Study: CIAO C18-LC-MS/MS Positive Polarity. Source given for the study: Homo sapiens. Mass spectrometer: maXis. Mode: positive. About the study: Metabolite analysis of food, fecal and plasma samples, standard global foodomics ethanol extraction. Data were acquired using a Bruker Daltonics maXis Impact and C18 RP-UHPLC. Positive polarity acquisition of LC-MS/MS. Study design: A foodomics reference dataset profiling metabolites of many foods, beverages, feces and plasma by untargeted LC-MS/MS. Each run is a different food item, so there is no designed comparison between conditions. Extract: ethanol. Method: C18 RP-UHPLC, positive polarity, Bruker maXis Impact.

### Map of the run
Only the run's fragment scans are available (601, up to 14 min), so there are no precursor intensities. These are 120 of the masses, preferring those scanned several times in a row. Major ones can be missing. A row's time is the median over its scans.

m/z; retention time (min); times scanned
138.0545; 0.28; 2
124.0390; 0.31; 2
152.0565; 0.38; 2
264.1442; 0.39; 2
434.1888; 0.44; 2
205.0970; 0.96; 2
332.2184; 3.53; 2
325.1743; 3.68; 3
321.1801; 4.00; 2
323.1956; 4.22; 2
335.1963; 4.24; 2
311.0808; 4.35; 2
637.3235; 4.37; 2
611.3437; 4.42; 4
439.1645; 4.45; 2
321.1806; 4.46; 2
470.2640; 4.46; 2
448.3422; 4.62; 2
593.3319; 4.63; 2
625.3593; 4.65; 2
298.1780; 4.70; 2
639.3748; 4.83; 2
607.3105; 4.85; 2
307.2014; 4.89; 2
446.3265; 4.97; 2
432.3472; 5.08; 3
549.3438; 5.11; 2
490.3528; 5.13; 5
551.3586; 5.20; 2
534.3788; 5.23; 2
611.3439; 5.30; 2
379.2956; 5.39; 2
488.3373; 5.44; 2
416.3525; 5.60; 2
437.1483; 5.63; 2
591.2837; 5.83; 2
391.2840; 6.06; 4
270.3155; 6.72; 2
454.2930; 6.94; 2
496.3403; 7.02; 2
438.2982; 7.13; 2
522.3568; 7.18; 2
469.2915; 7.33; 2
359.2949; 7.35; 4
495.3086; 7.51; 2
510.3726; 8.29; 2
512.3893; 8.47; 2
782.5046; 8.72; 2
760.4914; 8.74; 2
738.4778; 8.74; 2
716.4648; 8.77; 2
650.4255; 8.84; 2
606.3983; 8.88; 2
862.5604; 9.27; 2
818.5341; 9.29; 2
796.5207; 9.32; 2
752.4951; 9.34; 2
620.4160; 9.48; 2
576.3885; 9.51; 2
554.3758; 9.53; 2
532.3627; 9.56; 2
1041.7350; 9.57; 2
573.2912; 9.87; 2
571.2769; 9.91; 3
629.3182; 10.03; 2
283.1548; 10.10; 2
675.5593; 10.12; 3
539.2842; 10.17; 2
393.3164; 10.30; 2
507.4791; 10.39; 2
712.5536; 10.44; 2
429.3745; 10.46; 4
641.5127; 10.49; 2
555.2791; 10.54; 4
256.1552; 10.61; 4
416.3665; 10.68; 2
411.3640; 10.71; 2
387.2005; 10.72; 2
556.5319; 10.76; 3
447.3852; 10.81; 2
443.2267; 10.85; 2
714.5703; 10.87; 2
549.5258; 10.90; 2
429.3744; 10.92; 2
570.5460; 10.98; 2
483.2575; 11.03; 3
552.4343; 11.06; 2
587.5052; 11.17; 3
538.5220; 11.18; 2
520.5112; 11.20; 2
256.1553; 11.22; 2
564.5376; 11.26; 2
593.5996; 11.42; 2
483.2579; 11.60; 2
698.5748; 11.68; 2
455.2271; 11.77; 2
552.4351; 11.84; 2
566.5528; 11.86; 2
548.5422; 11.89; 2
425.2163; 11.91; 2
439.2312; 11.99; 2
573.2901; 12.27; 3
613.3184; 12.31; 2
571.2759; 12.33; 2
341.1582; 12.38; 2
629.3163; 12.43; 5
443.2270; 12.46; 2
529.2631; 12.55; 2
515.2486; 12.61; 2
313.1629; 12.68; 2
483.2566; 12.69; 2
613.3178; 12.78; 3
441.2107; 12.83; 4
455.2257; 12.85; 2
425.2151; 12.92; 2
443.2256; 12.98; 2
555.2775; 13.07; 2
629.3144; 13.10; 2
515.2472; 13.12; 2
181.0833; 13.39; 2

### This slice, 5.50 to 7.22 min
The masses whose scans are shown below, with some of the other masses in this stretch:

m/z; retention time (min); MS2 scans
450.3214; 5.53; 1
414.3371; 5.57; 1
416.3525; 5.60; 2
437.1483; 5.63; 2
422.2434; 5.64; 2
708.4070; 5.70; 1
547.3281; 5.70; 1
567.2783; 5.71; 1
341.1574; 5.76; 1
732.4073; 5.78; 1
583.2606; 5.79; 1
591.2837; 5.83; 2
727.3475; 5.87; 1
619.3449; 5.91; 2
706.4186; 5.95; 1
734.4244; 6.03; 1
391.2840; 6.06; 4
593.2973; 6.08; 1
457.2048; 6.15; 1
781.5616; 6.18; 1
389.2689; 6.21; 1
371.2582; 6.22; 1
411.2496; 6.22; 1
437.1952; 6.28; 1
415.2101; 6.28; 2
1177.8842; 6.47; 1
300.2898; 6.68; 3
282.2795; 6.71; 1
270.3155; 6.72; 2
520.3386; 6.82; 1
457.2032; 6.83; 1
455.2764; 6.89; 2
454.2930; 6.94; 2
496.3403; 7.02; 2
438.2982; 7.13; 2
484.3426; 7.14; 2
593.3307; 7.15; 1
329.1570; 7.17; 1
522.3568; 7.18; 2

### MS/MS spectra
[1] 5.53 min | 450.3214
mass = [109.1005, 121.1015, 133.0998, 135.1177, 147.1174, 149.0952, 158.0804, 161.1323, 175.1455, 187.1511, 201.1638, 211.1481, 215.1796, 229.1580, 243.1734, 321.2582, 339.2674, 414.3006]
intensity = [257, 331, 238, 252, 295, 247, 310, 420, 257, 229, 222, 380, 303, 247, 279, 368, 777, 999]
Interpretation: Tentative: glycodeoxycholic acid (C26H43NO5, [M+H]+), CC(CCC(=O)NCC(=O)O)C1CCC2C3CCC4CC(O)CCC4(C)C3CC(O)C12C, or a close isomer. Alternative with the same formula: Glycoursodeoxycholic acid (CC(CCC(=O)NCC(=O)O)C1CCC2C3C(O)CC4CC(O)CCC4(C)C3CCC12C).
Peak assignments:
- 109.1005: C8H13+
- 121.1015: C9H13+
- 147.1174: C11H15+
- 158.0804: C7H12NO3+
- 161.1323: C12H17+
- 201.1638: C15H21+
- 211.1481: C16H19+
- 215.1796: C16H23+
- 229.1580: C16H21O+
- 243.1734: C17H23O+
- 321.2582: C24H33+
- 339.2674: C24H35O+
- 414.3006: C26H40NO3+ (2 H2O lost)

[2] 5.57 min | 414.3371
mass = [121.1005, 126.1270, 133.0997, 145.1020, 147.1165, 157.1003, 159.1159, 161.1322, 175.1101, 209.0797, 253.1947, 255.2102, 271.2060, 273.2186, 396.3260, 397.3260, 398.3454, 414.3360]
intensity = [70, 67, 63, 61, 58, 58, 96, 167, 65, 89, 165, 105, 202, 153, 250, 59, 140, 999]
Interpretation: [M+H]+ of C27H43NO2; probably Solasodine, CC1CCC2(NC1)OC1CC3C4CC=C5CC(O)CCC5(C)C4CCC3(C)C1C2C or a near isomer. (p = 0.89). Class: Steroids and steroid derivatives.
Peak assignments:
- 121.1005: C9H13+
- 126.1270: C8H16N+
- 147.1165: C11H15+
- 157.1003: C12H13+
- 159.1159: C12H15+
- 161.1322: C12H17+
- 253.1947: C19H25+
- 255.2102: C19H27+
- 271.2060: C19H27O+
- 396.3260: C27H42NO+ (H2O lost)
- 414.3360: C27H44NO2+ precursor
Ranked candidates for C27H43NO2 [M+H]+:
- Solasodine, CC1CCC2(NC1)OC1CC3C4CC=C5CC(O)CCC5(C)C4CCC3(C)C1C2C, p=36%
- CC1=C(CCC(C)CN)OC2CC3C4CC=C5CC(O)CCC5(C)C4CCC3(C)C12, p=5%
- CC1CCC2(NC1)OC1CC3C4CC=C5CC(O)CCC5(C)C4CCC3C1(C)C2C, p=3%
- CC1CCC2(NC1)OC1CC3C4CCC5CCC=C(O)C5(C)C4CCC3(C)C1C2C, p=3%
- not listed, p=53%

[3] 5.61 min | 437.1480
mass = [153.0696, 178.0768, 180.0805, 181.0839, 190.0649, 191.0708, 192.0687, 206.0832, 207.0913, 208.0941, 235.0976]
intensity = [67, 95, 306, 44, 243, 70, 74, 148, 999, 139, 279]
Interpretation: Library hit: Losartan carboxylic acid; C22H21ClN6O2; [M+H]+; CCCCc1nc(Cl)c(C(=O)O)n1Cc1ccc(-c2ccccc2-c2nn[nH]n2)cc1. Compound class: Benzene and substituted derivatives.
Peak assignments:
- 153.0696: C12H9+
- 180.0805: C13H10N+
- 190.0649: C14H8N+
- 206.0832: C14H10N2+•
- 207.0913: C14H11N2+
- 235.0976: C14H11N4+ (*Cc1ccc(-c2ccccc2-c2nn[nH]n2)cc1)

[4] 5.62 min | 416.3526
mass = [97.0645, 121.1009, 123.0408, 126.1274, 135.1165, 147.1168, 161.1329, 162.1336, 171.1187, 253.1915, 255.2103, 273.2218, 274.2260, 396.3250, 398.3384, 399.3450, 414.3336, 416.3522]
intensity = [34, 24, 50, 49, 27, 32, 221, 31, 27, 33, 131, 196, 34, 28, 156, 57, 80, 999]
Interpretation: Likely Tomatidine, CC1CCC2(NC1)OC1CC3C4CCC5CC(O)CCC5(C)C4CCC3(C)C1C2C (C27H45NO2, [M+H]+). (p = 0.76). Class: Steroids and steroid derivatives.
Peak assignments:
- 97.0645: C6H9O+
- 121.1009: C9H13+
- 126.1274: C8H16N+
- 135.1165: C10H15+
- 147.1168: C11H15+
- 161.1329: C12H17+
- 255.2103: C19H27+
- 273.2218: C19H29O+
- 416.3522: C27H46NO2+ precursor
Ranked candidates for C27H45NO2 [M+H]+:
- Tomatidine, CC1CCC2(NC1)OC1CC3C4CCC5CC(O)CCC5(C)C4CCC3(C)C1C2C, p=76%
- not listed, p=24%

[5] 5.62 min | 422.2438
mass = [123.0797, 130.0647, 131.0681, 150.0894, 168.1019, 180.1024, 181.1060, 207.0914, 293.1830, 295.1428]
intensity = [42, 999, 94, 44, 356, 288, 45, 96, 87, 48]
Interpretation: C25H32N3O3+; most likely C25H31N3O3 as [M+H]+. No structure assigned. (p = 0.87).
Peak assignments:
- 130.0647: C9H8N+
- 168.1019: C9H14NO2+
- 180.1024: C10H14NO2+
- 207.0914: C14H11N2+
- 295.1428: C18H19N2O2+

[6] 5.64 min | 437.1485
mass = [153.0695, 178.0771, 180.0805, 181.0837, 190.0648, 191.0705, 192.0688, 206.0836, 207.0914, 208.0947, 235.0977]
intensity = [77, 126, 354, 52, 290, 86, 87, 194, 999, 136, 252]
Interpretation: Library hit: Losartan carboxylic acid; C22H21ClN6O2; [M+H]+; CCCCc1nc(Cl)c(C(=O)O)n1Cc1ccc(-c2ccccc2-c2nn[nH]n2)cc1. Belongs to Benzenoids / Benzene and substituted derivatives.
Peak assignments:
- 153.0695: C12H9+
- 178.0771: C14H10+•
- 180.0805: C13H10N+
- 190.0648: C14H8N+
- 206.0836: C14H10N2+•
- 207.0914: C14H11N2+
- 235.0977: C14H11N4+ (*Cc1ccc(-c2ccccc2-c2nn[nH]n2)cc1)

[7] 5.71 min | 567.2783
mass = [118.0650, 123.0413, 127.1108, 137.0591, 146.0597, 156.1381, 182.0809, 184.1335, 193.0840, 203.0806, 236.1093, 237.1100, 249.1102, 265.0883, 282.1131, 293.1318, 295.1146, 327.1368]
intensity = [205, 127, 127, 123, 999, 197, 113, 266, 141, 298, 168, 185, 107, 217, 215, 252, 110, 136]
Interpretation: Ion formula probably C30H39N4O7+. (p = 0.54).
Peak assignments:
- 118.0650: C8H8N+
- 127.1108: C8H15O+
- 146.0597: C9H8NO+
- 156.1381: C9H18NO+
- 182.0809: C9H12NO3+
- 184.1335: C10H18NO2+
- 193.0840: C9H11N3O2+•
- 203.0806: C11H11N2O2+
- 282.1131: C17H16NO3+
- 293.1318: C23H17+
- 295.1146: C13H17N3O5+•
- 327.1368: C23H19O2+

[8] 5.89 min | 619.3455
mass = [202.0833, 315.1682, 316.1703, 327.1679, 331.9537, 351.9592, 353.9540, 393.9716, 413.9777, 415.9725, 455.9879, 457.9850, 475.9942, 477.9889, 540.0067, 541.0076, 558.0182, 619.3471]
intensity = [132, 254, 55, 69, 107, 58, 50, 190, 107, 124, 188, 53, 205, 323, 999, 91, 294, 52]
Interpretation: Ion formula probably C33H48N4NaO6+. A better scan would help confirm this. Some main peaks are unassigned, so the spectrum may be mixed.

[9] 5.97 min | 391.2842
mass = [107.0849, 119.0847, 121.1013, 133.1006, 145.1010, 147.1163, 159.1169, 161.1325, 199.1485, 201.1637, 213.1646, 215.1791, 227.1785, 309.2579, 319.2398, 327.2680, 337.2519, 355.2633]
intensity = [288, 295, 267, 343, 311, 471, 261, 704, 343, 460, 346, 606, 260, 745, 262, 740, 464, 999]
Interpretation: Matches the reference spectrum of 12-Ketolithocholic acid. Formula C24H38O4, ion [M+H]+, structure CC(CCC(=O)O)C1CCC2C3CCC4CC(O)CCC4(C)C3CC(=O)C12C.
Peak assignments:
- 107.0849: C8H11+
- 119.0847: C9H11+
- 121.1013: C9H13+
- 133.1006: C10H13+
- 145.1010: C11H13+
- 147.1163: C11H15+
- 159.1169: C12H15+
- 161.1325: C12H17+
- 199.1485: C15H19+
- 201.1637: C15H21+
- 215.1791: C16H23+
- 227.1785: C17H23+
- 309.2579: C23H33+
- 319.2398: C24H31+
- 327.2680: C23H35O+ (CH2O2 + H2O lost)
- 337.2519: C24H33O+ (3 H2O lost)
- 355.2633: C24H35O2+ (2 H2O lost)

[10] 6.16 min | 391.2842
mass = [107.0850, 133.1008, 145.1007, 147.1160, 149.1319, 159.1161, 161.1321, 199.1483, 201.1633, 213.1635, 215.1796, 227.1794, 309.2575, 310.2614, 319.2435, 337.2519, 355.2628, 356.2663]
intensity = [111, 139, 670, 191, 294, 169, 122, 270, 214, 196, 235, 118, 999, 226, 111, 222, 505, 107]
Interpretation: Putatively 12-Ketolithocholic acid (C24H38O4, [M+H]+): CC(CCC(=O)O)C1CCC2C3CCC4CC(O)CCC4(C)C3CC(=O)C12C.
Peak assignments:
- 107.0850: C8H11+
- 133.1008: C10H13+
- 145.1007: C11H13+
- 147.1160: C11H15+
- 149.1319: C11H17+
- 159.1161: C12H15+
- 161.1321: C12H17+
- 199.1483: C15H19+
- 201.1633: C15H21+
- 213.1635: C16H21+
- 215.1796: C16H23+
- 227.1794: C17H23+
- 309.2575: C23H33+
- 337.2519: C24H33O+ (3 H2O lost)
- 355.2628: C24H35O2+ (2 H2O lost)

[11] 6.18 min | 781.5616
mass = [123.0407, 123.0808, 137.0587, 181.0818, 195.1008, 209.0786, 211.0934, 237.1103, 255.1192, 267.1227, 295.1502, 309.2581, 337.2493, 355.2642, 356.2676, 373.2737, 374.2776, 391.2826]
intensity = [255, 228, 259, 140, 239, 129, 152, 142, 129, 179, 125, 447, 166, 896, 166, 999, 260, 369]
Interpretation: Composition C48H77O8+; not identified further. (p = 0.98).
Peak assignments:
- 267.1227: C14H19O5+
- 309.2581: C23H33+
- 355.2642: C24H35O2+
- 373.2737: C24H37O3+
- 391.2826: C24H39O4+

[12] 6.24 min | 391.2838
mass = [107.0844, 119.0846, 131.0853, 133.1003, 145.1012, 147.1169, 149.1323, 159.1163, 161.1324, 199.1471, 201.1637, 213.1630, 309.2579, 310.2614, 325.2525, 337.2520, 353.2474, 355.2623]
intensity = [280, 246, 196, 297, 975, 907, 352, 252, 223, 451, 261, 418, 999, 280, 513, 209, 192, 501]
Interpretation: C24H38O4, [M+H]+: 12-Ketolithocholic acid or an isomer (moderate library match). CC(CCC(=O)O)C1CCC2C3CCC4CC(O)CCC4(C)C3CC(=O)C12C. Belongs to Lipids and lipid-like molecules / Steroids and steroid derivatives.
Peak assignments:
- 107.0844: C8H11+
- 119.0846: C9H11+
- 131.0853: C10H11+
- 133.1003: C10H13+
- 145.1012: C11H13+
- 147.1169: C11H15+
- 149.1323: C11H17+
- 159.1163: C12H15+
- 161.1324: C12H17+
- 199.1471: C15H19+
- 201.1637: C15H21+
- 213.1630: C16H21+
- 309.2579: C23H33+
- 337.2520: C24H33O+ (3 H2O lost)
- 355.2623: C24H35O2+ (2 H2O lost)

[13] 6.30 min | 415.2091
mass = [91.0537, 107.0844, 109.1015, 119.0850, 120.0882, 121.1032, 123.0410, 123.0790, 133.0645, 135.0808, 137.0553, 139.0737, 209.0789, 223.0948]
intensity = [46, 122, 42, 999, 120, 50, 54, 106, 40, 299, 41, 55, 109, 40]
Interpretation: C22H32NaO6+; most likely C22H32O6 as [M+Na]+. No structure assigned. (p = 0.75).
Peak assignments:
- 91.0537: C7H7+
- 107.0844: C8H11+
- 109.1015: C8H13+
- 119.0850: C9H11+
- 133.0645: C9H9O+
- 135.0808: C9H11O+
- 223.0948: C12H15O4+
Ranked candidates for C22H32O6 [M+Na]+:
- CC(=O)OCC(=CC(=O)O)CCC1C(C=O)=CC(O)C2C(C)(C)CCCC12C, p=15%
- not listed, p=85%

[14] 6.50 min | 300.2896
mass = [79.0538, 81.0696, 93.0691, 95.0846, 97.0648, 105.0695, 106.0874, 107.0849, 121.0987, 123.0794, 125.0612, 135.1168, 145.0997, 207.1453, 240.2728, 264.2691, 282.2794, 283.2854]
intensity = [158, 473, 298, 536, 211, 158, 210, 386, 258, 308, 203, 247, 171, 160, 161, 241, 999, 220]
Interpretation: C18H38NO2+; most likely C18H37NO2 as [M+H]+. No structure assigned. (p = 0.95).
Peak assignments:
- 79.0538: C6H7+
- 81.0696: C6H9+
- 93.0691: C7H9+
- 95.0846: C7H11+
- 97.0648: C6H9O+
- 105.0695: C8H9+
- 107.0849: C8H11+
- 135.1168: C10H15+
- 264.2691: C18H34N+ (2 H2O lost)
- 282.2794: C18H36NO+ (H2O lost)

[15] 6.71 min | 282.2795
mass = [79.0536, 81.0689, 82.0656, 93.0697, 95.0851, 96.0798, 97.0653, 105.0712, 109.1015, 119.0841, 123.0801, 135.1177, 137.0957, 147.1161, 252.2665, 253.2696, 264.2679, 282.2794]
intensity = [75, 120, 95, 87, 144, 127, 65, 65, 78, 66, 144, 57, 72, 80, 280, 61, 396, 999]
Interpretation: This mass peaks at the same time as that of scan 14, and the two masses fit one molecule, C18H37NO2, as [M+H]+ there and [M+H-H2O]+ here. The ion is then C18H36NO+.
Peak assignments:
- 79.0536: C6H7+
- 81.0689: C6H9+
- 82.0656: C5H8N+
- 93.0697: C7H9+
- 95.0851: C7H11+
- 96.0798: C6H10N+
- 97.0653: C6H9O+
- 109.1015: C8H13+
- 137.0957: C9H13O+
- 147.1161: C11H15+
- 264.2679: C18H34N+ (H2O lost)
- 282.2794: C18H36NO+ precursor

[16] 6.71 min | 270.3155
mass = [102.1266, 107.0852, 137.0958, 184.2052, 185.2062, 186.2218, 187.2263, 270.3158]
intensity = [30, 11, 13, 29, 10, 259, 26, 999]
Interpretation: Composition C18H40N+; not identified further. (p = 1.00). Class: Organonitrogen compounds.
Peak assignments:
- 102.1266: C6H16N+
- 184.2052: C12H26N+ (C6H14 lost)
- 186.2218: C12H28N+ (C6H12 lost)
- 270.3158: C18H40N+ precursor

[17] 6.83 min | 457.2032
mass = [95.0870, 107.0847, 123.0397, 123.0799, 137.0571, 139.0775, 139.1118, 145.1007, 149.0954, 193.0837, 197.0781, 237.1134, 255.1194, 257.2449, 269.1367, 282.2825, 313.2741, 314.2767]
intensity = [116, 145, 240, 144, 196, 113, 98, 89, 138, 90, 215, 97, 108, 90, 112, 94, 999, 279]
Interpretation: Fragments with one fitting formula: 145.1007 C11H13+, 139.1118 C9H15O+, 107.0847 C8H11+.

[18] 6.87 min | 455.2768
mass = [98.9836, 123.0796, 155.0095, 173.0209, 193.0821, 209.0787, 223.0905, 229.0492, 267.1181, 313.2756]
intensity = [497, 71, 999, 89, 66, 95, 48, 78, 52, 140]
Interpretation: C21H44O8P+; most likely C21H43O8P as [M+H]+. No structure assigned. (p = 0.92). Class: Glycerophospholipids. A better scan would help confirm this.
Peak assignments:
- 98.9836: H4O4P+
- 155.0095: C3H8O5P+
- 173.0209: C3H10O6P+
Ranked candidates for C21H43O8P [M+H]+:
- CCCCCCCCCCCCCCCC(=O)OCC(O)COP(=O)(O)OCCO (in silico), p=16%
- CCCCCCCCCCCCCC(=O)OCC(O)COP(=O)(O)OCC(O)CC, p=6%
- CCCCCCCCCCCCCCCC(=O)OCC(COP(=O)(O)O)OCCO, p=4%
- not listed, p=74%

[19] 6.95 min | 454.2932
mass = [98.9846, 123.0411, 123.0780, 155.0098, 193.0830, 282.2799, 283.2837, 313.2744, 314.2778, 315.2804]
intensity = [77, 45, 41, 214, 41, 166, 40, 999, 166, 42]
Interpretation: LPE 16:0, C21H44NO7P, [M+H]+; lysophosphatidylethanolamine by its class-specific fragments.
Peak assignments:
- 98.9846: H4O4P+
- 155.0098: C3H8O5P+
- 282.2799: C18H36NO+
- 313.2744: C19H37O3+

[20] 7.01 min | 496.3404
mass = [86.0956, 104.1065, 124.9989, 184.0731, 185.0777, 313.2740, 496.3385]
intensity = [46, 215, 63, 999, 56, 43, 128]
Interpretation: Level 3: LPC 16:0 | C24H50NO7P | [M+H]+.
Peak assignments:
- 86.0956: C5H12N+
- 104.1065: C5H14NO+
- 124.9989: C2H6O4P+
- 184.0731: C5H15NO4P+
- 313.2740: C19H37O3+
- 496.3385: C24H51NO7P+ precursor

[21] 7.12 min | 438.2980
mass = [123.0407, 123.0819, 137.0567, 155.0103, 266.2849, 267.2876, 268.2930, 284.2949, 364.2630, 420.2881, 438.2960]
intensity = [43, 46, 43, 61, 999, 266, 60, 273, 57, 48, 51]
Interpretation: C21H45NO6P+; most likely C21H44NO6P as [M+H]+. No structure assigned. (p = 0.94). Class: Glycerophospholipids.
Peak assignments:
- 155.0103: C3H8O5P+
- 266.2849: C18H36N+
- 284.2949: C18H38NO+
- 420.2881: C21H43NO5P+ (H2O lost)
- 438.2960: C21H45NO6P+ precursor

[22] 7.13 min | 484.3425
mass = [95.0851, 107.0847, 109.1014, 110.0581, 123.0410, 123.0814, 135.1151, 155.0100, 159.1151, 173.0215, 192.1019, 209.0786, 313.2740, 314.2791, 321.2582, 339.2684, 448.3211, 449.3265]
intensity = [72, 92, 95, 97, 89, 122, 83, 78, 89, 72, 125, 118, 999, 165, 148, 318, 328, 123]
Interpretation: C30H46NO4+; most likely C30H45NO4 as [M+H]+. No structure assigned. (p = 0.92). Class: Steroids and steroid derivatives.
Peak assignments:
- 95.0851: C7H11+
- 107.0847: C8H11+
- 109.1014: C8H13+
- 192.1019: C11H14NO2+
- 313.2740: C19H37O3+
- 321.2582: C24H33+
- 339.2684: C24H35O+
- 448.3211: C30H42NO2+ (2 H2O lost)
Ranked candidates for C30H45NO4 [M+H]+:
- CC(CCC(=O)Nc1ccccc1O)C1CCC2C3CCC4CC(O)CCC4(C)C3CC(O)C12C (in silico), p=17%
- CC(CCC(=O)Nc1ccc(O)cc1)C1CCC2C3CCC4CC(O)CCC4(C)C3CC(O)C12C (in silico), p=3%
- not listed, p=80%

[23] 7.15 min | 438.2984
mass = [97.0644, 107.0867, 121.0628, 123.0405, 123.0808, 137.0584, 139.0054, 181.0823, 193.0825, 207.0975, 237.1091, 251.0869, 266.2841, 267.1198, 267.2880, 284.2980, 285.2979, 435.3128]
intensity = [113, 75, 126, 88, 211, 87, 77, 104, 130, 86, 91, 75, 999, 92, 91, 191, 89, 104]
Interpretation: Tentatively the lipid LPE O-16:1 (C21H44NO6P, [M+H]+). (p = 0.65).
Peak assignments:
- 97.0644: C6H9O+
- 266.2841: C18H36N+

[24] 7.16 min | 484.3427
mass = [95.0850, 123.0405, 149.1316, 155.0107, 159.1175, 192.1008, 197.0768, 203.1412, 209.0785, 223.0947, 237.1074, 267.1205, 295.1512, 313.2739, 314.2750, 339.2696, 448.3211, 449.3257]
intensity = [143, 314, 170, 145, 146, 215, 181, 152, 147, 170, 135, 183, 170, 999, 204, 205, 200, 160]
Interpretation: Ion formula probably C30H46NO4+.

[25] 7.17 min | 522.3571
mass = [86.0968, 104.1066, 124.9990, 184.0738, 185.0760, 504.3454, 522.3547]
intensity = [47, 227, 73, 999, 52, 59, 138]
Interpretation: Lipid: LPC 18:1 (C26H52NO7P, [M+H]+). The chain is known only by its carbons and double bonds.
Peak assignments:
- 86.0968: C5H12N+
- 104.1066: C5H14NO+
- 124.9990: C2H6O4P+
- 184.0738: C5H15NO4P+
- 504.3454: C26H51NO6P+ (H2O lost)
- 522.3547: C26H53NO7P+ precursor

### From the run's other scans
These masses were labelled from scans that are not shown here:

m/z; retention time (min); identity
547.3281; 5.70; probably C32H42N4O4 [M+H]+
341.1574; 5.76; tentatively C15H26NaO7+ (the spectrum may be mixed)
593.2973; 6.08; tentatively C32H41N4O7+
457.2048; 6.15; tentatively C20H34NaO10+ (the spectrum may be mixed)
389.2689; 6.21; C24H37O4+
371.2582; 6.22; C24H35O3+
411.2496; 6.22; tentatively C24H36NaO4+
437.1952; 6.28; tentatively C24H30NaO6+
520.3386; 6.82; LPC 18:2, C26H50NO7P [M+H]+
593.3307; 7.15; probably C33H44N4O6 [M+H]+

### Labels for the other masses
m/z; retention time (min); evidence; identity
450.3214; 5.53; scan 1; tentatively glycodeoxycholic acid or an isomer, C26H43NO5 [M+H]+
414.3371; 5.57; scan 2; likely Solasodine or an isomer, C27H43NO2 [M+H]+
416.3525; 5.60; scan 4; likely Tomatidine, C27H45NO2 [M+H]+
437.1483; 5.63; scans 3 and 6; putatively Losartan carboxylic acid, C22H21ClN6O2 [M+H]+
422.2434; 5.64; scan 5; probably C25H31N3O3 [M+H]+
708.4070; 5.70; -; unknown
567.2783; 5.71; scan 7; tentatively C30H39N4O7+
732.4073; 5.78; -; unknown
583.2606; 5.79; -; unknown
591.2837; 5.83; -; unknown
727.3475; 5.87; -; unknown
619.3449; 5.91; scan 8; tentatively C33H48N4NaO6+ (the spectrum may be mixed)
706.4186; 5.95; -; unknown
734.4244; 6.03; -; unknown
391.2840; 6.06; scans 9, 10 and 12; putatively 12-Ketolithocholic acid, C24H38O4 [M+H]+
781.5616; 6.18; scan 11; C48H77O8+
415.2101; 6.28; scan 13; probably C22H32O6 [M+Na]+
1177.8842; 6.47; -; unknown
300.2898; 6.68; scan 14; probably C18H37NO2 [M+H]+
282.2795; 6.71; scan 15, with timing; probably [M+H-H2O]+ of the molecule that gives 300.2898 (C18H37NO2)
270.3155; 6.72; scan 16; C18H40N+
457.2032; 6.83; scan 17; unknown
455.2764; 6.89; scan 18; probably C21H43O8P [M+H]+
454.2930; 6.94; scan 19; LPE 16:0, C21H44NO7P [M+H]+
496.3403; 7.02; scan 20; LPC 16:0, C24H50NO7P [M+H]+
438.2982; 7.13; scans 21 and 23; tentatively LPE O-16:1, C21H44NO6P [M+H]+
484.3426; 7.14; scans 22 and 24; probably C30H45NO4 [M+H]+
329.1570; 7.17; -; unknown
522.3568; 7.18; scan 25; LPC 18:1, C26H52NO7P [M+H]+

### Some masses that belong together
- At 6.68 min, 2 masses probably come from one molecule, C18H37NO2: 300.2898 [M+H]+ and 282.2795 [M+H-H2O]+.